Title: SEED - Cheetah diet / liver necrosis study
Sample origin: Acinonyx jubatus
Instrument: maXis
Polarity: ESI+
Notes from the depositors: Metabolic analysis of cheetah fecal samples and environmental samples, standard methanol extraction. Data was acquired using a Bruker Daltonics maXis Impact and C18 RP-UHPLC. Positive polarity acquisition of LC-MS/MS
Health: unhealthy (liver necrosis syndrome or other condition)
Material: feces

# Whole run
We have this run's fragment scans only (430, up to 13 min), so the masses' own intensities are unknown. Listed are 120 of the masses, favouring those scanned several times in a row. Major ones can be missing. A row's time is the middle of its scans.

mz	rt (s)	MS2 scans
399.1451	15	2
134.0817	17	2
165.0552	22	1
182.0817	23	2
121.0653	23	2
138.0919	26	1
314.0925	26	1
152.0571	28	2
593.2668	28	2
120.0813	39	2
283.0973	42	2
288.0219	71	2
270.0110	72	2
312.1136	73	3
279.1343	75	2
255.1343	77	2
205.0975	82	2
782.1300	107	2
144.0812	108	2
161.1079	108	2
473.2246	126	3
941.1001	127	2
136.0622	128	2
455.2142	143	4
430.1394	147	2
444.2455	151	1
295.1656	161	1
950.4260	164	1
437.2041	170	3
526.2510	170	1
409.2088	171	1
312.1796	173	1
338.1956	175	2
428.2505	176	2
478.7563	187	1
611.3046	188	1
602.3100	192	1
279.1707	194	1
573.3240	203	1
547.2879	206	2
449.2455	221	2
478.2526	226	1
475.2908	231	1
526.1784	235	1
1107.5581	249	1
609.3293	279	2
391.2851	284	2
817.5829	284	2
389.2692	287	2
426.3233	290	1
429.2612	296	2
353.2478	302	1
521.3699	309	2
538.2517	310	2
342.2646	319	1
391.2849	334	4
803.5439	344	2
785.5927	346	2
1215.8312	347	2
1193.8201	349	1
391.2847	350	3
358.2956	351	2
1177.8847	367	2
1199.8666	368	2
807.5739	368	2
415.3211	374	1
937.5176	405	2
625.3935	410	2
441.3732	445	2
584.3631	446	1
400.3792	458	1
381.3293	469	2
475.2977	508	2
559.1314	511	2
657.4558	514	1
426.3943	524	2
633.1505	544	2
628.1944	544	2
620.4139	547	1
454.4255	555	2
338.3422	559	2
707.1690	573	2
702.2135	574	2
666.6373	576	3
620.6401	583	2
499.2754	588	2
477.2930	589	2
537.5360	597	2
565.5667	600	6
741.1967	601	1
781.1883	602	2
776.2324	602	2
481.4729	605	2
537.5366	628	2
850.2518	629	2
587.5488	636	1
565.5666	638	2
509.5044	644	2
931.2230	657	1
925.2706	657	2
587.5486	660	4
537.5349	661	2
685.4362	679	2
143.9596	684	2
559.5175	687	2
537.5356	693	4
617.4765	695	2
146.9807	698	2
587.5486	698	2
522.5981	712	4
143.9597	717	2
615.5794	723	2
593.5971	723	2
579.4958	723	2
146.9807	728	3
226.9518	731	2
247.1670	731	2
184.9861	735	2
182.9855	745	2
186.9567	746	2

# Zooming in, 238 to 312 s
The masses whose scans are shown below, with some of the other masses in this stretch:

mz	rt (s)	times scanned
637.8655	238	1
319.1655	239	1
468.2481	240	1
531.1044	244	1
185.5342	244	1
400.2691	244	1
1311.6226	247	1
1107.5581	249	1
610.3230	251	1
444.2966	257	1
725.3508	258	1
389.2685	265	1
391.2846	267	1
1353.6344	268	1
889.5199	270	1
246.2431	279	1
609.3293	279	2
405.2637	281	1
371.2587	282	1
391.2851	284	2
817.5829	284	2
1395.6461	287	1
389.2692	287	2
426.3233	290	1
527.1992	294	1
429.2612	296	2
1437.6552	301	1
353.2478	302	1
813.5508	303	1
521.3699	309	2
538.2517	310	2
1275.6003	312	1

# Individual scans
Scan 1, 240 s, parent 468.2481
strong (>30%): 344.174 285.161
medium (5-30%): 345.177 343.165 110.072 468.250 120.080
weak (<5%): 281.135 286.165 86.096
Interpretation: Tentative composition C26H34N3O5+. Possibly formed in the source. (p = 0.90).
Annotated peaks:
- 468.250 = C26H34N3O5+ precursor
- 344.174 = C19H24N2O4+•
- 343.165 = C19H23N2O4+ (loss of C7H11NO)
- 285.161 = C17H21N2O2+ (loss of C9H13NO3)
- 120.080 = C8H10N+
- 110.072 = C5H8N3+
- 86.096 = C5H12N+

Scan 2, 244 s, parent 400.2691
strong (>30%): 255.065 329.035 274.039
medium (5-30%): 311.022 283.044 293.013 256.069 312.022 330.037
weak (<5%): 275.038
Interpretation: Tentative composition C21H38NO6+. This scan alone may not settle the call. Much of the strong signal is not assigned to this ion.

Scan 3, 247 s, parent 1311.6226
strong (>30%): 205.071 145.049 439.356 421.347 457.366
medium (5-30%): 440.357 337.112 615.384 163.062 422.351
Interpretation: C61H99O30+; most likely C61H98O30 as [M+H]+. No structure assigned. (p = 0.89). Class: Organooxygen compounds.
Candidates for C61H98O30 [M+H]+, with the chance of each:
- CC(=O)OCC1OC(OC2C(O)COC(OC3C(O)C(C)(C)CC4C5=CCC6C7(C)CCC(OC8OC(C(=O)O)C(O)C(O)C8OC8OC(CO)C(O)C(O)C8OC8OC(CO)C(O)C(O)C8O)C(C)(CO)C7CCC6(C)C5(C)CCC43C)C2O)C(O)C(O)C1O (in silico): 0.09
- CC(=O)OC1C(OC2OCC(O)C(OC3OC(CO)C(O)C(O)C3O)C2O)C2(C)CCC3(C)C(=CCC4C5(C)CCC(OC6OC(C(=O)O)C(O)C(O)C6OC6OC(CO)C(O)C(O)C6OC6OC(CO)C(O)C(O)C6O)C(C)(CO)C5CCC43C)C2CC1(C)C: 0.07
- not listed: 0.84
Annotated peaks:
- 439.356 = C30H47O2+
- 421.347 = C30H45O+
- 337.112 = C13H21O10+
- 205.071 = C8H13O6+
- 145.049 = C6H9O4+

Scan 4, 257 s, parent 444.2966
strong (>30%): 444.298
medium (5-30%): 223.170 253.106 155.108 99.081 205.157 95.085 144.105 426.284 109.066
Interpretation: Tentative composition C23H42NO7+. This scan alone may not settle the call.

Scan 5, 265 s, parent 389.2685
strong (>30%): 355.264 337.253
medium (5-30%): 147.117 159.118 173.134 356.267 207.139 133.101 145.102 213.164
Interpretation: Composition C24H37O4+; not identified further.

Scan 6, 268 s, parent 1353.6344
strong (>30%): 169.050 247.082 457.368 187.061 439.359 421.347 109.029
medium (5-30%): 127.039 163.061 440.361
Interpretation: C63H101O31+; most likely C63H100O31 as [M+H]+. No structure assigned. (p = 0.89). Class: Organooxygen compounds.
Candidates for C63H100O31 [M+H]+, with the chance of each:
- CC(=O)OCC1OC(OC2C(O)COC(OC3C(O)C(C)(C)CC4C5=CCC6C7(C)CCC(OC8OC(C(=O)O)C(O)C(O)C8OC8OC(CO)C(O)C(O)C8OC8OC(CO)C(O)C(O)C8O)C(C)(CO)C7CCC6(C)C5(C)CCC43C)C2O)C(O)C(O)C1OC(C)=O (in silico): 0.07
- CC(=O)OCC1OC(OC2C(O)COC(OC3C(O)C(C)(C)CC4C5=CCC6C7(C)CCC(OC8OC(C(=O)O)C(O)C(O)C8OC8OC(CO)C(O)C(O)C8OC8OC(CO)C(O)C(O)C8O)C(C)(CO)C7CCC6(C)C5(C)CCC43C)C2O)C(O)C(OC(C)=O)C1O (in silico): 0.05
- not listed: 0.88
Annotated peaks:
- 457.368 = C30H49O3+
- 439.359 = C30H47O2+
- 421.347 = C30H45O+
- 247.082 = C10H15O7+
- 187.061 = C8H11O5+
- 169.050 = C8H9O4+
- 163.061 = C6H11O5+
- 127.039 = C6H7O3+
- 109.029 = C6H5O2+

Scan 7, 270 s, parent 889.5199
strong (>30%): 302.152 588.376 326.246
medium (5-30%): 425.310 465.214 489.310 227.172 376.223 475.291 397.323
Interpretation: [M+H]+ of C47H68N8O9; a weak lead is CC(C)CC(N)C(=O)NC(CC(C)C)C(=O)NC(C(=O)NC(C(=O)NC(Cc1ccc(O)cc1)C(=O)N1CCCC1C(=O)NC(Cc1c[nH]c2ccccc12)C(=O)O)C(C)C)C(C)C or something close to it. (p = 0.66). Class: Polypeptides.
Annotated peaks:
- 326.246 = C17H32N3O3+
- 302.152 = C16H20N3O3+
- 227.172 = C8H19N8+

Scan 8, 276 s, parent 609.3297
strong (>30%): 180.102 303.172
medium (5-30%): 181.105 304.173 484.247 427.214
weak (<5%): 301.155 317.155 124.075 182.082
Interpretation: C33H45N4O7+; most likely C33H44N4O7 as [M+H]+. No structure assigned. (p = 0.86). Class: Tetrapyrroles and derivatives.
Annotated peaks:
- 427.214 = C25H31O6+ (loss of C8H14N4O)
- 303.172 = C17H23N2O3+
- 301.155 = C17H21N2O3+
- 180.102 = C10H14NO2+

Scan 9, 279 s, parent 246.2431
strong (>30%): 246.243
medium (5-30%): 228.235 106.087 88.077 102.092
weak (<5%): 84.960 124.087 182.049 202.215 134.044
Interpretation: Composition C14H32NO2+; not identified further. This scan alone may not settle the call.

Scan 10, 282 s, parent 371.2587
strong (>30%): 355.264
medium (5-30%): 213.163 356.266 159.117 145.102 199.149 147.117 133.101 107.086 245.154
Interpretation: Composition C24H35O3+; not identified further. (p = 1.00). Class: Steroids and steroid derivatives.
Annotated peaks:
- 245.154 = C16H21O2+ (loss of C8H14O)
- 213.163 = C16H21+ (loss of C8H14O3)
- 199.149 = C15H19+ (loss of C9H16O3)
- 159.117 = C12H15+
- 147.117 = C11H15+
- 145.102 = C11H13+
- 133.101 = C10H13+
- 107.086 = C8H11+

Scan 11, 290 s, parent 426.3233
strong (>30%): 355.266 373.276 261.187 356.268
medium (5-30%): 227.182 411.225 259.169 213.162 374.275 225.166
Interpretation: Tentative composition C24H44NO5+. This scan alone may not settle the call.

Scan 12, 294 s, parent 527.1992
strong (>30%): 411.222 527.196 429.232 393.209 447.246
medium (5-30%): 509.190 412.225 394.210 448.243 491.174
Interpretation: Losses from the precursor: H2O to 509.190. Formula candidates: C23H35N4O6S2+, score 0.08.

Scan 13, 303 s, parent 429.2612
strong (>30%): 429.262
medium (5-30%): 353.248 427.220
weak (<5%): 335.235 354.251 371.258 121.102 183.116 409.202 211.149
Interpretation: Tentatively 7-Ketodeoxycholic acid, CC(CCC(=O)O)C1CCC2C3C(=O)CC4CC(O)CCC4(C)C3CC(O)C12C (C24H38O5, [M+Na]+). (p = 0.52). Class: Steroids and steroid derivatives.
Candidates for C24H38O5 [M+Na]+, with the chance of each:
- 7-Ketodeoxycholic acid, CC(CCC(=O)O)C1CCC2C3C(=O)CC4CC(O)CCC4(C)C3CC(O)C12C: 0.52
- CC(CCC(=O)O)C1CCC2C3C(=O)C(O)C4CC(O)CCC4(C)C3CCC12C: 0.07
- CC(CCC(=O)O)C1CCC2C3C(=O)CC4CC(O)CCC4(C)C3C(O)CC12C: 0.06
- not listed: 0.35
Annotated peaks:
- 429.262 = C24H38NaO5+ precursor
- 335.235 = C22H32NaO+ (loss of C2H6O4)
- 211.149 = C16H19+
- 121.102 = C9H13+

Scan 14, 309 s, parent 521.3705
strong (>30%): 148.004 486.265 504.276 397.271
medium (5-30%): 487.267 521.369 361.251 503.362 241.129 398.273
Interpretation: Composition C28H49N4O5+; not identified further. This scan alone may not settle the call.

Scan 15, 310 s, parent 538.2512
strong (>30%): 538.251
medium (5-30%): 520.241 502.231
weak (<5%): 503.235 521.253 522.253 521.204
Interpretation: Tentative composition C30H34F2N3O4+. This scan alone may not settle the call. (p = 0.88).
Candidates for C30H33F2N3O4 [M+H]+, with the chance of each:
- CC(C)(O)c1ccc(CN2CCC(c3ccc4ncc(C5CCC(=O)NC5=O)cc4c3F)C(C)(O)C2)cc1F: 0.18
- Cc1cccc(C(F)F)c1Oc1ccc(C(C)(C)O)cc1-c1cn(C)c(=O)c2[nH]c(C(=O)NC(C)(C)C)cc12: 0.07
- Cc1cc(F)cc(C)c1Oc1ccc(C(C)(O)CF)cc1-c1cn(C)c(=O)c2[nH]c(C(=O)NC(C)(C)C)cc12: 0.03
- not listed: 0.72
Annotated peaks:
- 538.251 = C30H34F2N3O4+ precursor
- 521.253 = C30H33F2N3O3+•
- 520.241 = C30H32F2N3O3+ (loss of H2O)
- 502.231 = C30H30F2N3O2+ (loss of 2 H2O)

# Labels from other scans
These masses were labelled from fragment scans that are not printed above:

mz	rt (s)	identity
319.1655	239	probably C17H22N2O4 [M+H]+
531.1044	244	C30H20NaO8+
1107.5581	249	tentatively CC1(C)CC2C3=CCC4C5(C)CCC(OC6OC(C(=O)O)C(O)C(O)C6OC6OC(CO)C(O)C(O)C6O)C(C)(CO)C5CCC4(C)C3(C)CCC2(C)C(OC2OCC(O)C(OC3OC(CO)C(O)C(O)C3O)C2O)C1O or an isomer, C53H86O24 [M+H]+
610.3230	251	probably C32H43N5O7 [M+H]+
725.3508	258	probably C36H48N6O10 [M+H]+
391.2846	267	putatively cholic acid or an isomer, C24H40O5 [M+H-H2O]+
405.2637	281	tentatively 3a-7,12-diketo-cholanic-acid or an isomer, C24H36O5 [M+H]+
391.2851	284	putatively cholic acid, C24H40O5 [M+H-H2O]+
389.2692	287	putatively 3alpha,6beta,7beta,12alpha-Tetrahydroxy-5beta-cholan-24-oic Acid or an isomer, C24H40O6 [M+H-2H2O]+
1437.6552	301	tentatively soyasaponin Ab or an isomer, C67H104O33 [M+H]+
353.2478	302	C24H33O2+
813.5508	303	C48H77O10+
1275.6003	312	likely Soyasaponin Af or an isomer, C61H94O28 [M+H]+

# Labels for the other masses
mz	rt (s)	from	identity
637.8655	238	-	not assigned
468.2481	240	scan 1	tentatively C26H34N3O5+
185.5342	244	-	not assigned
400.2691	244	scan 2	tentatively C21H38NO6+ (the spectrum may be mixed)
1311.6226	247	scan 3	probably C61H98O30 [M+H]+
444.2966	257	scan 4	tentatively C23H42NO7+
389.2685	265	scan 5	probably C24H37O4+
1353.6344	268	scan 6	probably C63H100O31 [M+H]+
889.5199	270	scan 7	tentatively CC(C)CC(N)C(=O)NC(CC(C)C)C(=O)NC(C(=O)NC(C(=O)NC(Cc1ccc(O)cc1)C(=O)N1CCCC1C(=O)NC(Cc1c[nH]c2ccccc12)C(=O)O)C(C)C)C(C)C or an isomer, C47H68N8O9 [M+H]+
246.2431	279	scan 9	probably C14H32NO2+
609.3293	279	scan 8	probably C33H44N4O7 [M+H]+
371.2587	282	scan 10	C24H35O3+
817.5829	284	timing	probably [2M+H]+ of the molecule that gives 391.2851 (putatively cholic acid)
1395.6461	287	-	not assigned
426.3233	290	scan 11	tentatively C24H44NO5+
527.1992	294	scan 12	not assigned
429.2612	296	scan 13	tentatively 7-Ketodeoxycholic acid, C24H38O5 [M+Na]+
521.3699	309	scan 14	probably C28H49N4O5+
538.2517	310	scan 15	tentatively C30H34F2N3O4+

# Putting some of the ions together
- At 284 s, 2 masses probably come from one molecule, putatively cholic acid (C24H40O5): 391.2851 [M+H-H2O]+ and 817.5829 [2M+H]+.